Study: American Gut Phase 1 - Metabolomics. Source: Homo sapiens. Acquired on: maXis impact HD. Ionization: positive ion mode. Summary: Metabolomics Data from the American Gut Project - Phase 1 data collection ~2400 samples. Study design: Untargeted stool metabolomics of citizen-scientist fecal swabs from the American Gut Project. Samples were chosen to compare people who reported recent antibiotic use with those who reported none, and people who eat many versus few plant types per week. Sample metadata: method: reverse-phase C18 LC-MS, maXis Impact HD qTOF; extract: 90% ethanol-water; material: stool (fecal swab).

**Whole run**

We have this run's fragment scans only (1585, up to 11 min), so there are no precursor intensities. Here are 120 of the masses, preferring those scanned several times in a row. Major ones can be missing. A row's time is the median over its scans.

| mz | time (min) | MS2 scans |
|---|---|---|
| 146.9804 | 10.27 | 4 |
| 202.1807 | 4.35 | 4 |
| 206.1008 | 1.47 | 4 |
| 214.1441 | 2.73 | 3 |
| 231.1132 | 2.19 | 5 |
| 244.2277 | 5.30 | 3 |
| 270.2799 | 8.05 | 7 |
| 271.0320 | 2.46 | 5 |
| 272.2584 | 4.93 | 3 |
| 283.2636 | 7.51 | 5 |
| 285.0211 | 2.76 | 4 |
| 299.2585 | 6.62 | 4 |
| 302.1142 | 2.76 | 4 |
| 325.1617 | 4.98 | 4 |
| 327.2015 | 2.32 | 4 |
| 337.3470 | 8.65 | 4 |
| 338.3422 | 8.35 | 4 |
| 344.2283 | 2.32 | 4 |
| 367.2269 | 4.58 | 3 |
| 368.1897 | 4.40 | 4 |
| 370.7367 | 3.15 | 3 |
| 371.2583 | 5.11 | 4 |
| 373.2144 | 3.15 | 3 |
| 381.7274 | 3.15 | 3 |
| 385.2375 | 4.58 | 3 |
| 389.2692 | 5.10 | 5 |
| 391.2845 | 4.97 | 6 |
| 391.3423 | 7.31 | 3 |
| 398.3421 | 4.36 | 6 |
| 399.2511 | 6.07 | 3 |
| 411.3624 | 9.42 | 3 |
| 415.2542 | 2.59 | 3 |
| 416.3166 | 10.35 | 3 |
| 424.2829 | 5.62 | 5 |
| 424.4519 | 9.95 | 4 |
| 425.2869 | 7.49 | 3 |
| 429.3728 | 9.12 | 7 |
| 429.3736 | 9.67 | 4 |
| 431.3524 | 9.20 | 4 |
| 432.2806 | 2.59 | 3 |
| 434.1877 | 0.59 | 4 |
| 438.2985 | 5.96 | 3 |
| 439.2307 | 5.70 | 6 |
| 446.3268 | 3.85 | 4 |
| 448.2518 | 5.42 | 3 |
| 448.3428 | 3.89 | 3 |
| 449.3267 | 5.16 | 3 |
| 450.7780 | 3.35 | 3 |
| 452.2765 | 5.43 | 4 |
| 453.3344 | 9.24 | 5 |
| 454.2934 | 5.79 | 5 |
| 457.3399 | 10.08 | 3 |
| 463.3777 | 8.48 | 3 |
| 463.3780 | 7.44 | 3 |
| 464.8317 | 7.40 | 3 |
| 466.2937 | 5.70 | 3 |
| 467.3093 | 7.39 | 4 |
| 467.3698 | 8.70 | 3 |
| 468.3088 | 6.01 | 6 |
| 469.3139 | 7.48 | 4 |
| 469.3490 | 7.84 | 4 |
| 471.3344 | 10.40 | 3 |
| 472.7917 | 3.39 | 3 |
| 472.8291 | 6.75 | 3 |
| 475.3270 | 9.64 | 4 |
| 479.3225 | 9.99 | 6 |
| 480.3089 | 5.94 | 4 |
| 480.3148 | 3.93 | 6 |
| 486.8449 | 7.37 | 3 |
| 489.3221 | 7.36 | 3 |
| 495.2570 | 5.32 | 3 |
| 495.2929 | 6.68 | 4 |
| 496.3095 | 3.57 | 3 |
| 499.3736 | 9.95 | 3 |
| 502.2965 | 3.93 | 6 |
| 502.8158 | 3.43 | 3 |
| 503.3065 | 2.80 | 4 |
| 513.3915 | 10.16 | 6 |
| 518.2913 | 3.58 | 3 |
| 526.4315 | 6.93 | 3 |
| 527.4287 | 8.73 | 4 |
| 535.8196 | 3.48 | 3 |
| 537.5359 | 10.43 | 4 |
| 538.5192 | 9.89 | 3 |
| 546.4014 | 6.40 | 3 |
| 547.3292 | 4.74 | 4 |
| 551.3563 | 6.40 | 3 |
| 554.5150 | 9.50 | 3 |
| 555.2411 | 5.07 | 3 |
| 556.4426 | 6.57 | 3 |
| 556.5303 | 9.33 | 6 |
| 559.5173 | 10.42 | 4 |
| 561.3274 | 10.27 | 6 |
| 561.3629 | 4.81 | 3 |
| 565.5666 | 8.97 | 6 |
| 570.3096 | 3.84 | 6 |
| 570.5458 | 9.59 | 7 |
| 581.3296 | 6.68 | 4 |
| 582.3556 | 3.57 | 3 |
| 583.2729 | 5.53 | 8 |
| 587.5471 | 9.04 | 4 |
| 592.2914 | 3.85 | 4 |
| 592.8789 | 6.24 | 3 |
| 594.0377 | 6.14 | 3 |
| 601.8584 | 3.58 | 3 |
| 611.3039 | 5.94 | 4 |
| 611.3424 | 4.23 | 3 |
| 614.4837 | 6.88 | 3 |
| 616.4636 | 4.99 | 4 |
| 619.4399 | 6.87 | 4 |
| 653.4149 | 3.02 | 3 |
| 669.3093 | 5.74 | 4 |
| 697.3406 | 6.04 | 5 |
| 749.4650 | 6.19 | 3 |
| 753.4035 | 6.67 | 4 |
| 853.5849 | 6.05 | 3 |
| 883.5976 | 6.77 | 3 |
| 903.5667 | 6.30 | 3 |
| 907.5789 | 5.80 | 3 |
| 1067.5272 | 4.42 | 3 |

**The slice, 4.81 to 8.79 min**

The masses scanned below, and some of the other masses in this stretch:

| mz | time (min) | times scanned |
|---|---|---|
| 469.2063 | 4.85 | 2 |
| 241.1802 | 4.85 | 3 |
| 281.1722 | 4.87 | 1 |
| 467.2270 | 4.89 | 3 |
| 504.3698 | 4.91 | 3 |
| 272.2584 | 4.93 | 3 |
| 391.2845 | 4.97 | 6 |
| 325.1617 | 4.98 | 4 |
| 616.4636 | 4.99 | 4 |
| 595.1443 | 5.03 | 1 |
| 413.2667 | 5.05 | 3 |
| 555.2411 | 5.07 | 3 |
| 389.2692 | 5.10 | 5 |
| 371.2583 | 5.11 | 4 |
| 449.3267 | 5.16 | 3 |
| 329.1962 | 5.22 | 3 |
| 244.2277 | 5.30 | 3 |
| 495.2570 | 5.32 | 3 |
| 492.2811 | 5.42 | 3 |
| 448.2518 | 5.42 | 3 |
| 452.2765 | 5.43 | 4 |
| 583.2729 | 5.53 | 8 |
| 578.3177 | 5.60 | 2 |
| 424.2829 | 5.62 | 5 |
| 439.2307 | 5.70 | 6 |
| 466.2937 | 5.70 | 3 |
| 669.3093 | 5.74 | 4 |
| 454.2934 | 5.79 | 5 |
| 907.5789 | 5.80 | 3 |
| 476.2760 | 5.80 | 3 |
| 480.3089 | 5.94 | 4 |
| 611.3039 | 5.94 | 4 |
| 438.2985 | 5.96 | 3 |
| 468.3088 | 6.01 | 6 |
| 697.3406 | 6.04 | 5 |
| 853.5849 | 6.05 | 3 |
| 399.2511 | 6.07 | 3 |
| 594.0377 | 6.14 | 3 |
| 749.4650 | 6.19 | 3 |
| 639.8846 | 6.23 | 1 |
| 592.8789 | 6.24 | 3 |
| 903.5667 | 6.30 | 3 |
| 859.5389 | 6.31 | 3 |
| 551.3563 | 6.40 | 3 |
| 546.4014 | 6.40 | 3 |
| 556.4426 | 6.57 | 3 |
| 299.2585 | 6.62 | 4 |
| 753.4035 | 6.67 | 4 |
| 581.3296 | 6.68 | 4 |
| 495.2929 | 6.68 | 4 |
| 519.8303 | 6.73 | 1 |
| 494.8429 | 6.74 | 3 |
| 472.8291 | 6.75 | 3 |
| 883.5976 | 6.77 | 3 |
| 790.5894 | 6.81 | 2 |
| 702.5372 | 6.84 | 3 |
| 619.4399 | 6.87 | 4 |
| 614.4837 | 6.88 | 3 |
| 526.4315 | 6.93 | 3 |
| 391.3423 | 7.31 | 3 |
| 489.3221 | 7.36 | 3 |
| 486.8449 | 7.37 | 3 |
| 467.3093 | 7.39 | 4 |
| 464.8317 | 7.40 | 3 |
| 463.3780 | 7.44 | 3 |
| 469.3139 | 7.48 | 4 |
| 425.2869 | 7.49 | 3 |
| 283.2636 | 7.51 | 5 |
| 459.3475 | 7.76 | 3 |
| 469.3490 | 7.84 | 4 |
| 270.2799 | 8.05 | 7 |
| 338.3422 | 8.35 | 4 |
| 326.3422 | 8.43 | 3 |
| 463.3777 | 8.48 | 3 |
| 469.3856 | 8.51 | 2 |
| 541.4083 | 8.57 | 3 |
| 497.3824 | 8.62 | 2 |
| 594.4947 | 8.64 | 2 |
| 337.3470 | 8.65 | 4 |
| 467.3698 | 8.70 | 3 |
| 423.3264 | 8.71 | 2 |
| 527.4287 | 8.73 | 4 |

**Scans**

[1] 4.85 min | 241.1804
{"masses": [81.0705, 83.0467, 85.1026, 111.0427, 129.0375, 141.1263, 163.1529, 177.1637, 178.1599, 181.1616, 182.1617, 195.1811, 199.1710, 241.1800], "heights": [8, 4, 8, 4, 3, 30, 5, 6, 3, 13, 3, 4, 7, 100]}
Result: Ion formula C14H25O3+; adduct and structure open. A better scan would help confirm this.

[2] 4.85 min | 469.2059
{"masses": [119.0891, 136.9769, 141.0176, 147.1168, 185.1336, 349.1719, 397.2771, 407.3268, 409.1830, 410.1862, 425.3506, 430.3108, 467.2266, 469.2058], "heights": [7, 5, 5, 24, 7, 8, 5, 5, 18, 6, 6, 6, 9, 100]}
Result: Best ion formula, uncertain: C21H34NaO10+. A better scan would help confirm this.

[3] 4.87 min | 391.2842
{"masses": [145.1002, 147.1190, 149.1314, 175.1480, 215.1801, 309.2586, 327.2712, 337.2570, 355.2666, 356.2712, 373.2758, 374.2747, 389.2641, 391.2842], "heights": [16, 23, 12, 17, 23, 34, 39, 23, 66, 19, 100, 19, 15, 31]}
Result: Ion formula C24H39O4+; adduct and structure open. A better scan would help confirm this.

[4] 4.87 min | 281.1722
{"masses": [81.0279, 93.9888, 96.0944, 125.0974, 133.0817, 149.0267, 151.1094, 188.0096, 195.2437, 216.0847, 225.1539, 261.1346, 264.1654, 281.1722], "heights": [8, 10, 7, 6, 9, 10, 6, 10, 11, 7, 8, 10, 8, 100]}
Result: Best ion formula, uncertain: C14H26NaO4+. A better scan would help confirm this.

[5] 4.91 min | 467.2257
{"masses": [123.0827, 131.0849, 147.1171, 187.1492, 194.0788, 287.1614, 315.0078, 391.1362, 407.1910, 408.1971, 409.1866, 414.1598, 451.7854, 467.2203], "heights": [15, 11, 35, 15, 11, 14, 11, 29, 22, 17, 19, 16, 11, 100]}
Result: Precursor loses C6H12O6 to 287.1614. By mass alone: 147.1171 C11H15+, 131.0849 C10H11+.

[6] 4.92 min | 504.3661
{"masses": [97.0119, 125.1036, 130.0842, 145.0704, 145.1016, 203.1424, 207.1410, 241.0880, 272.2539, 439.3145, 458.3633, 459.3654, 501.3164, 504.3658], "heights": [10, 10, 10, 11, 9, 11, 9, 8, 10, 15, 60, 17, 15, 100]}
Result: Best ion formula, uncertain: C30H50NO5+. A better scan would help confirm this.

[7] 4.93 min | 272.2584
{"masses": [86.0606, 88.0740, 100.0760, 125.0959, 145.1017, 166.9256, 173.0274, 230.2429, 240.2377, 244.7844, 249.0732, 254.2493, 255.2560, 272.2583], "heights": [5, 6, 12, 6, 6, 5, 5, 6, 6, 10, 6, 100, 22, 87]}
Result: Best ion formula, uncertain: C16H34NO2+. A better scan would help confirm this.

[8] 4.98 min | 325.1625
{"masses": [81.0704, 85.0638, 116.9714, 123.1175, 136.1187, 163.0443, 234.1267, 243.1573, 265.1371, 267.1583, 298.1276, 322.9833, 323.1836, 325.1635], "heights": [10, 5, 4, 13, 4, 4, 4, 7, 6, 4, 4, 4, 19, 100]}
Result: Best ion formula, uncertain: C15H26NaO6+. A better scan would help confirm this.

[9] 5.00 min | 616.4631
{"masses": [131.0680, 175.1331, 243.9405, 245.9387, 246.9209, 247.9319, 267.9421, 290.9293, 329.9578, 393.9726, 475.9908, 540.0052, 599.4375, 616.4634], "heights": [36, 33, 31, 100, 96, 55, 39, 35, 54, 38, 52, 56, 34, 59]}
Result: Best ion formula, uncertain: C30H66NO11+. A better scan would help confirm this. Some main peaks are unassigned, so the spectrum may be mixed.

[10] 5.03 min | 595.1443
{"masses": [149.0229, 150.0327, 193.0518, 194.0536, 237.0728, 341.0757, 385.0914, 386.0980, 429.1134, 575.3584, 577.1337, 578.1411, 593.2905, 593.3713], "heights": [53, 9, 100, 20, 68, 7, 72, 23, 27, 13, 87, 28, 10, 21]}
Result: C30H27O13+; most likely C30H26O13 as [M+H]+. No structure assigned. A better scan would help confirm this. Confidence 0.73.
Possible structures for C30H26O13 [M+H]+ (probability):
O=C(O)c1ccc(C(=O)OCCOC(=O)c2ccc(C(=O)OCCOC(=O)c3ccc(C(=O)OCCO)cc3)cc2)cc1, p=39%
O=C(O)c1ccc(C(=O)OCCOCCOCCOC(=O)c2ccc(C(=O)OC(=O)c3cccc(C(=O)O)c3)cc2)cc1, p=3%
other, p=58%
Peak formulas, by exact mass:
149.0229: C8H5O3+
385.0914: C20H17O8+
386.0980: C20H18O8+•
429.1134: C29H17O4+
577.1337: C30H25O12+
578.1411: C30H26O12+•

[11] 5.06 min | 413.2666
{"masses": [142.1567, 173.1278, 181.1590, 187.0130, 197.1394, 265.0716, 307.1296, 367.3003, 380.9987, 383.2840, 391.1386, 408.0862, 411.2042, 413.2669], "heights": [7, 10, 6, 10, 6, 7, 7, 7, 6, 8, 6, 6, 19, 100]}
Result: Best ion formula, uncertain: C24H38NaO4+. A better scan would help confirm this.

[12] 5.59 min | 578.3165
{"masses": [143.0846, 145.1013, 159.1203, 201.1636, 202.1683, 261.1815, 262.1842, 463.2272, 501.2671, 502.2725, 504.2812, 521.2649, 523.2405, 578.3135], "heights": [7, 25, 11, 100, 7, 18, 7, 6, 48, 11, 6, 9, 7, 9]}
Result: Ion formula C27H48NO12+; adduct and structure open. Confidence 0.92.
Peak formulas, by exact mass:
143.0846: C11H11+
145.1013: C11H13+
201.1636: C15H21+
501.2671: C25H41O10+
504.2812: C24H42NO10+
578.3135: C27H48NO12+ precursor

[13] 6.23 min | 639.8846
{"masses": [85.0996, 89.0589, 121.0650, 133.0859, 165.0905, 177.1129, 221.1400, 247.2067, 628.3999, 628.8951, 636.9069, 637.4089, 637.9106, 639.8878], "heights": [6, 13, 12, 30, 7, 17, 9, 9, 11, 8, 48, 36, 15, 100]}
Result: By mass alone: 133.0859 C6H13O3+, 121.0650 C8H9O+, 89.0589 C4H9O2+.

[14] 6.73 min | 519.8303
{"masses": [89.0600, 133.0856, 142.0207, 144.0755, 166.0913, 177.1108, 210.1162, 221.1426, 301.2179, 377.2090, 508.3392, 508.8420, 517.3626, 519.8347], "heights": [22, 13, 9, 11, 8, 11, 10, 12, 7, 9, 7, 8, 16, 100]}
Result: By mass alone: 144.0755 C5H10N3O2+, 89.0600 C4H9O2+.

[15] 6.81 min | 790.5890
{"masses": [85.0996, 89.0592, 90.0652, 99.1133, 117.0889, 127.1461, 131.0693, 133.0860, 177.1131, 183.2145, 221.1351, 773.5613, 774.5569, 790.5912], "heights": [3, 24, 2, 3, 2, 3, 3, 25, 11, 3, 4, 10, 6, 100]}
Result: Ion formula C39H84NO14+; adduct and structure open. Confidence 0.92.
Peak formulas, by exact mass:
89.0592: C4H9O2+
131.0693: C6H11O3+
133.0860: C6H13O3+
773.5613: C39H81O14+
774.5569: C38H80NO14+
790.5912: C39H84NO14+ precursor

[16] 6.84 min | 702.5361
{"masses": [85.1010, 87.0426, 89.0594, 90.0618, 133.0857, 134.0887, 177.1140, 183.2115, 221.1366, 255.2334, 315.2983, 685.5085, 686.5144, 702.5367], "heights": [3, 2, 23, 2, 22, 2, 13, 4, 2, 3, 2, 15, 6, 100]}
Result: Ion formula C35H76NO12+; adduct and structure open. Confidence 0.98. Likely class: Organooxygen compounds.
Peak formulas, by exact mass:
85.1010: C6H13+
89.0594: C4H9O2+
133.0857: C6H13O3+
177.1140: C11H15NO+•
221.1366: C10H21O5+
685.5085: C35H73O12+
702.5367: C35H76NO12+ precursor

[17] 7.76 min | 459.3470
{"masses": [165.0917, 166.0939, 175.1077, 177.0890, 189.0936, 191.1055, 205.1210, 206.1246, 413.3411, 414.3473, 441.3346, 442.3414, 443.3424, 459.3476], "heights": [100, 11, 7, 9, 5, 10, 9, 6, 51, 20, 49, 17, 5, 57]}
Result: Ion formula C29H47O4+; adduct and structure open. Confidence 0.99.
Peak formulas, by exact mass:
165.0917: C10H13O2+
191.1055: C12H15O2+
205.1210: C13H17O2+
413.3411: C28H45O2+
441.3346: C29H45O3+
442.3414: C29H46O3+•

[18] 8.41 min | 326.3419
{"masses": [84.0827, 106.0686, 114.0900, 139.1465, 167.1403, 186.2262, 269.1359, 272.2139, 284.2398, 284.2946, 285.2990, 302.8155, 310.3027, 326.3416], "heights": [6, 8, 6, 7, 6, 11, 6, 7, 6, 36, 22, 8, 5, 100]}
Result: Best ion formula, uncertain: C21H44NO+.

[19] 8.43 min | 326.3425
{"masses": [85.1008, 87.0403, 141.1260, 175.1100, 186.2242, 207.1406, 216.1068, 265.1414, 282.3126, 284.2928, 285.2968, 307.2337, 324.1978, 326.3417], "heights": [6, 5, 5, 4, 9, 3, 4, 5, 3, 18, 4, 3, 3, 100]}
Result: Best ion formula, uncertain: C21H44NO+.

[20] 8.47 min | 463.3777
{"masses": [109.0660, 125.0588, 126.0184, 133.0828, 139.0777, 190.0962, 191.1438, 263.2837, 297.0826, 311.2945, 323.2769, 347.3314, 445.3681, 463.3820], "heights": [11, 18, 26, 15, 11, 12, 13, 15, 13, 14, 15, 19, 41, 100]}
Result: Precursor loses H2O to 445.3681. By mass alone: 126.0184 C5H4NO3+.

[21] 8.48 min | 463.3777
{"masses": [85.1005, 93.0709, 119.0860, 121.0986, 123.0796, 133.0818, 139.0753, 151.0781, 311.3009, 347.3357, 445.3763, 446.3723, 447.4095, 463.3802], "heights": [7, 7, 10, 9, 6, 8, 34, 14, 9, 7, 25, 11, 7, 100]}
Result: Best ion formula, uncertain: C29H51O4+. A better scan would help confirm this.

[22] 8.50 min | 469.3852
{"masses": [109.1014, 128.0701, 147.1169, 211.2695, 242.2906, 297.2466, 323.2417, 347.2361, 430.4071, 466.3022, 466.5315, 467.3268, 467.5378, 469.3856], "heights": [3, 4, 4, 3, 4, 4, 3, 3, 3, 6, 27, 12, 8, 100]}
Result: Best ion formula, uncertain: C26H54NaO5+. This ion alone may not settle the call.

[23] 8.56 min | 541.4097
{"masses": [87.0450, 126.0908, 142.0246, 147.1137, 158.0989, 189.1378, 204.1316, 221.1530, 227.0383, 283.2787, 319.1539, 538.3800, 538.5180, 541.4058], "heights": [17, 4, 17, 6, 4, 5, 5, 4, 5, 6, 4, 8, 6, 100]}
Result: No confident match or formula.

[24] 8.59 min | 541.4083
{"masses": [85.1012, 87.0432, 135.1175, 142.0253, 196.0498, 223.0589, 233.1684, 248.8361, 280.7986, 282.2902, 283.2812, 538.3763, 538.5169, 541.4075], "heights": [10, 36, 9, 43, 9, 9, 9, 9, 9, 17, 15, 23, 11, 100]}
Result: Best ion formula, uncertain: C29H58NaO7+. This ion alone may not settle the call.

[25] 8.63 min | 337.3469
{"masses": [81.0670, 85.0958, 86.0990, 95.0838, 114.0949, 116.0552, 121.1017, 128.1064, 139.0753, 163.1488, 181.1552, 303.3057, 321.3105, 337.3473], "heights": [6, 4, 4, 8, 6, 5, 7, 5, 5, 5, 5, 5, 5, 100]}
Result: Best ion formula, uncertain: C23H45O+. A better scan would help confirm this.

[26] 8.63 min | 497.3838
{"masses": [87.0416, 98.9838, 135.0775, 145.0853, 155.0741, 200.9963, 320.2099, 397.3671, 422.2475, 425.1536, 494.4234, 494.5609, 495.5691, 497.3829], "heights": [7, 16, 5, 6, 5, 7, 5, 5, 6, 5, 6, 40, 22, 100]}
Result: No annotation.

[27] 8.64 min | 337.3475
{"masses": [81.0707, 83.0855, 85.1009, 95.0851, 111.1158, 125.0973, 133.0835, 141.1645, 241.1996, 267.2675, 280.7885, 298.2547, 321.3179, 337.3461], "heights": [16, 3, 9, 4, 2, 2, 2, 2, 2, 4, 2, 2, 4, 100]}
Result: C23H45O+; most likely C23H44O as [M+H]+. No structure assigned. A better scan would help confirm this. Confidence 0.72.
Possible structures for C23H44O [M+H]+ (probability):
tricos-14-en-2-one, CCCCCCCCC=CCCCCCCCCCCCC(C)=O, p=4%
CCCCCCC=CCCCCC(=O)CCCCCCCCCC (in silico), p=3%
other, p=93%
Peak formulas, by exact mass:
81.0707: C6H9+
83.0855: C6H11+
85.1009: C6H13+
95.0851: C7H11+
111.1158: C8H15+
141.1645: C10H21+
267.2675: C18H35O+
337.3461: C23H45O+ precursor

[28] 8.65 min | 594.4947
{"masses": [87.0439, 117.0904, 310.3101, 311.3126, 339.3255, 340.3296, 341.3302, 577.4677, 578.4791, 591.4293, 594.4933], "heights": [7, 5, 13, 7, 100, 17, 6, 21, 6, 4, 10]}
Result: C32H68NO8+; most likely C32H64O8 as [M+NH4]+. No structure assigned. Some main peaks are unassigned, so the spectrum may be mixed.

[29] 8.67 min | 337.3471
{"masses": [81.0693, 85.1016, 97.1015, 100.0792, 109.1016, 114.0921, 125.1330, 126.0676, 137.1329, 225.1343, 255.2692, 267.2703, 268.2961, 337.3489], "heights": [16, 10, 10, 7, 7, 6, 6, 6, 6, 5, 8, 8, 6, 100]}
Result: By mass alone: 137.1329 C10H17+, 125.1330 C9H17+, 114.0921 C6H12NO+, 109.1016 C8H13+, 97.1015 C7H13+, 85.1016 C6H13+, 81.0693 C6H9+.

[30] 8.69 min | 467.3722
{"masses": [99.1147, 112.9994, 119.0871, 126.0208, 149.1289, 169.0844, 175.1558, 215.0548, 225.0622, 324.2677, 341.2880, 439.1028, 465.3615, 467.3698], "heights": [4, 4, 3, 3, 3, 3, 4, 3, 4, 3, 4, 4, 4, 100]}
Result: Best ion formula, uncertain: C26H52NaO5+. This ion alone may not settle the call.

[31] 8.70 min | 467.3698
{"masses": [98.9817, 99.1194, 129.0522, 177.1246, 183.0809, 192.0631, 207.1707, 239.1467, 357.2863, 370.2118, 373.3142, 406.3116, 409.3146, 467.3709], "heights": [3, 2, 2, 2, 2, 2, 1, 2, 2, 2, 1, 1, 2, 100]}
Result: Best ion formula, uncertain: C26H52NaO5+. This ion alone may not settle the call.

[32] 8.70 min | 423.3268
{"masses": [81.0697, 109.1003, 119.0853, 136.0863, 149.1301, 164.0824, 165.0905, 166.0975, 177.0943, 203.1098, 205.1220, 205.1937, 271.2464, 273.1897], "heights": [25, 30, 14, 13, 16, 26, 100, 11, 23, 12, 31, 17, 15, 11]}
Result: Best ion formula, uncertain: C29H43O2+. Confidence 0.69.
Possible structures (probability):
Vatiquinone, CC(C)=CCCC(C)=CCCC(C)=CCCC(C)(O)CCC1=C(C)C(=O)C(C)=C(C)C1=O as [M+H-H2O]+, p=17%
CC(C)=CCCC(C)=CC=CC(C)=CCCC1(C)CCc2c(C)c(O)c(C)c(C)c2O1 as [M+H]+, p=6%
other, p=77%
Peak formulas, by exact mass:
81.0697: C6H9+
109.1003: C8H13+
119.0853: C9H11+
164.0824: C10H12O2+•
165.0905: C10H13O2+
166.0975: C10H14O2+•
205.1220: C13H17O2+
205.1937: C15H25+

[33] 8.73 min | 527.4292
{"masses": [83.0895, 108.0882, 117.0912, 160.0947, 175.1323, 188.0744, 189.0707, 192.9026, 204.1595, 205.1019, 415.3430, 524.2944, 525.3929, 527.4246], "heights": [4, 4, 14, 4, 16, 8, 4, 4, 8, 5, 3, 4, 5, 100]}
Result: By mass alone: 117.0912 C6H13O2+.

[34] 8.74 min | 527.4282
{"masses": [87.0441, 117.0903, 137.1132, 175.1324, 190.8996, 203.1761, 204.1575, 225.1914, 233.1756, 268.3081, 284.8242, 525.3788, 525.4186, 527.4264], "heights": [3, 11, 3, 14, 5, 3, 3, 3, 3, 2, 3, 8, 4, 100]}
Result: By mass alone: 87.0441 C4H7O2+.

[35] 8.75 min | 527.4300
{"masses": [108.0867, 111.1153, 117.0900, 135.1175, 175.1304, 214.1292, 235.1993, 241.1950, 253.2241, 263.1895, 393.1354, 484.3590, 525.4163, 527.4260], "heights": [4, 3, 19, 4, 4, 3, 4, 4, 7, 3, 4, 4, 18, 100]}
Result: Best ion formula, uncertain: C31H59O6+.

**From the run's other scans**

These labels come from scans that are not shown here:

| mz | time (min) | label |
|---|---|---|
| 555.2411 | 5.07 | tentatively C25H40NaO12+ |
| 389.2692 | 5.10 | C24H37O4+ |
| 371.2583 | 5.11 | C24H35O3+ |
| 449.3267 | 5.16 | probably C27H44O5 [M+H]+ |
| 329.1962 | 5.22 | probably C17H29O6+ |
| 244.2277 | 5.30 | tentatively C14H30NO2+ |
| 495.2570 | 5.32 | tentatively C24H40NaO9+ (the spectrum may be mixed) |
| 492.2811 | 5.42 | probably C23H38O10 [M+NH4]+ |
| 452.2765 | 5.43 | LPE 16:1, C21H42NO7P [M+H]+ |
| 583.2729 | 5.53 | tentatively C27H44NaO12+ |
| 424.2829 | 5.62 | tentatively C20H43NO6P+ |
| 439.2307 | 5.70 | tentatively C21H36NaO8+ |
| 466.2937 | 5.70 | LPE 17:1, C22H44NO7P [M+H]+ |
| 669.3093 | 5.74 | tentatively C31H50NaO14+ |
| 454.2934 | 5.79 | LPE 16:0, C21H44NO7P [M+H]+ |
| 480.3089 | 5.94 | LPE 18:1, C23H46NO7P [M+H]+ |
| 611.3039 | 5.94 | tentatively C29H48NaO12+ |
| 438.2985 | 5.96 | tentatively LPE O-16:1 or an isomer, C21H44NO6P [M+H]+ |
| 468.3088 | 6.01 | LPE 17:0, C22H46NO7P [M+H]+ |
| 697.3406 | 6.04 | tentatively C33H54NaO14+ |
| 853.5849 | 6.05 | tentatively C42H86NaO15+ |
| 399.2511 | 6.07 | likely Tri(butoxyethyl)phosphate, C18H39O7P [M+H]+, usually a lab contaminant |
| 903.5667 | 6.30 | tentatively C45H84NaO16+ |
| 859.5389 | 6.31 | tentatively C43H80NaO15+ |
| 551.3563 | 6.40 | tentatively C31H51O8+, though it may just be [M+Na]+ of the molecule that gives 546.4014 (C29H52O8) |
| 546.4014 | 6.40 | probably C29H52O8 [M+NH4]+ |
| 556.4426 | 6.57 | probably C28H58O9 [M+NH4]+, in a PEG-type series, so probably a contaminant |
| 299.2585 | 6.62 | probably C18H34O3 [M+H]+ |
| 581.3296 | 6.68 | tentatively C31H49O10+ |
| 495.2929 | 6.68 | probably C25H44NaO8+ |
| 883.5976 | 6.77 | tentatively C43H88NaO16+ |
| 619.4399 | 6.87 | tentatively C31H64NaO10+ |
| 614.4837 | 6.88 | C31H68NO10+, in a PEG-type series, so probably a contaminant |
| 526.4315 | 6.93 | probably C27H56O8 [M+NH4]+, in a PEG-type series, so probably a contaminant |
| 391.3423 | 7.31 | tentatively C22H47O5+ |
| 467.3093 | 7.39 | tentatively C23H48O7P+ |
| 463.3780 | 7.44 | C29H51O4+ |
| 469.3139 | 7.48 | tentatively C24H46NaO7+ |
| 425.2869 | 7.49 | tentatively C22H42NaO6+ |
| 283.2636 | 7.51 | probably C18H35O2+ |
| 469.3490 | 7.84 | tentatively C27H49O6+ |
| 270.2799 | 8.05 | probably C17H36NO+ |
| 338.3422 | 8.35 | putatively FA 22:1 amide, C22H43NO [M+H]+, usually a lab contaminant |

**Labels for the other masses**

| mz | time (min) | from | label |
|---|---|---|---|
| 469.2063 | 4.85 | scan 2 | tentatively C21H34NaO10+ |
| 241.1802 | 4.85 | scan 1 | probably C14H25O3+ |
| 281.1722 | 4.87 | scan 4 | tentatively C14H26NaO4+ |
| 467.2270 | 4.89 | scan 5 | unassigned |
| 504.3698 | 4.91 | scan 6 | tentatively C30H50NO5+ |
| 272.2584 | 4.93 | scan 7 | tentatively C16H34NO2+ |
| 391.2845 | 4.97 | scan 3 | probably C24H39O4+ |
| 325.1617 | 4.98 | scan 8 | tentatively C15H26NaO6+ |
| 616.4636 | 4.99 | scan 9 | tentatively C30H66NO11+ (the spectrum may be mixed) |
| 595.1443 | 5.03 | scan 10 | probably C30H26O13 [M+H]+ |
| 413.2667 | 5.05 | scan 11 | tentatively C24H38NaO4+ |
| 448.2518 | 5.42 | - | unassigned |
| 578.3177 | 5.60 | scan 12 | C27H48NO12+ |
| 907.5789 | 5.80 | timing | probably [2M+H]+ of the molecule that gives 454.2934 (LPE 16:0) |
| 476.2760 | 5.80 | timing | probably [M+Na]+ of the molecule that gives 454.2934 (LPE 16:0) |
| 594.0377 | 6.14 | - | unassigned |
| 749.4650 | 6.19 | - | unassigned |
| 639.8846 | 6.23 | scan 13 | unassigned |
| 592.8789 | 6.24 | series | likely an ethoxylated polymer, in a series 44.026 Da apart in neutral mass |
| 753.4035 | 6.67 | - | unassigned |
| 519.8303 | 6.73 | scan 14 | unassigned |
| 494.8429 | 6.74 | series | likely an ethoxylated polymer, in a series 44.026 Da apart in neutral mass |
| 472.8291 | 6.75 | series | likely an ethoxylated polymer, in a series 44.026 Da apart in neutral mass |
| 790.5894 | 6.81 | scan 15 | C39H84NO14+, in a PEG-type series, so probably a contaminant |
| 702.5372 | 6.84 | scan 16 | C35H76NO12+, in a PEG-type series, so probably a contaminant |
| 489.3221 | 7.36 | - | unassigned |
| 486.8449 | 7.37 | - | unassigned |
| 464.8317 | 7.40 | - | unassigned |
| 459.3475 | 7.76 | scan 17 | C29H47O4+ |
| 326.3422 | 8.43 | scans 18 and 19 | tentatively C21H44NO+ |
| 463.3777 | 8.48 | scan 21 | tentatively C29H51O4+ |
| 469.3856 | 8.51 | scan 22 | tentatively C26H54NaO5+ |
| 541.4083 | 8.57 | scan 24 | tentatively C29H58NaO7+ |
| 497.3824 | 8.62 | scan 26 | unassigned |
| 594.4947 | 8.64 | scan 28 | probably C32H64O8 [M+NH4]+ (the spectrum may be mixed) |
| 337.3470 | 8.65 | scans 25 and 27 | probably C23H44O [M+H]+ |
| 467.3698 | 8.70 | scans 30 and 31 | tentatively C26H52NaO5+ |
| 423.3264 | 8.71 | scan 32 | tentatively C29H43O2+ |
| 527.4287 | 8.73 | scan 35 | tentatively C31H59O6+ |

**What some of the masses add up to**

- At 5.79 min, 3 masses probably come from one molecule, LPE 16:0 (C21H44NO7P): 454.2934 [M+H]+, 476.2760 [M+Na]+ and 907.5789 [2M+H]+.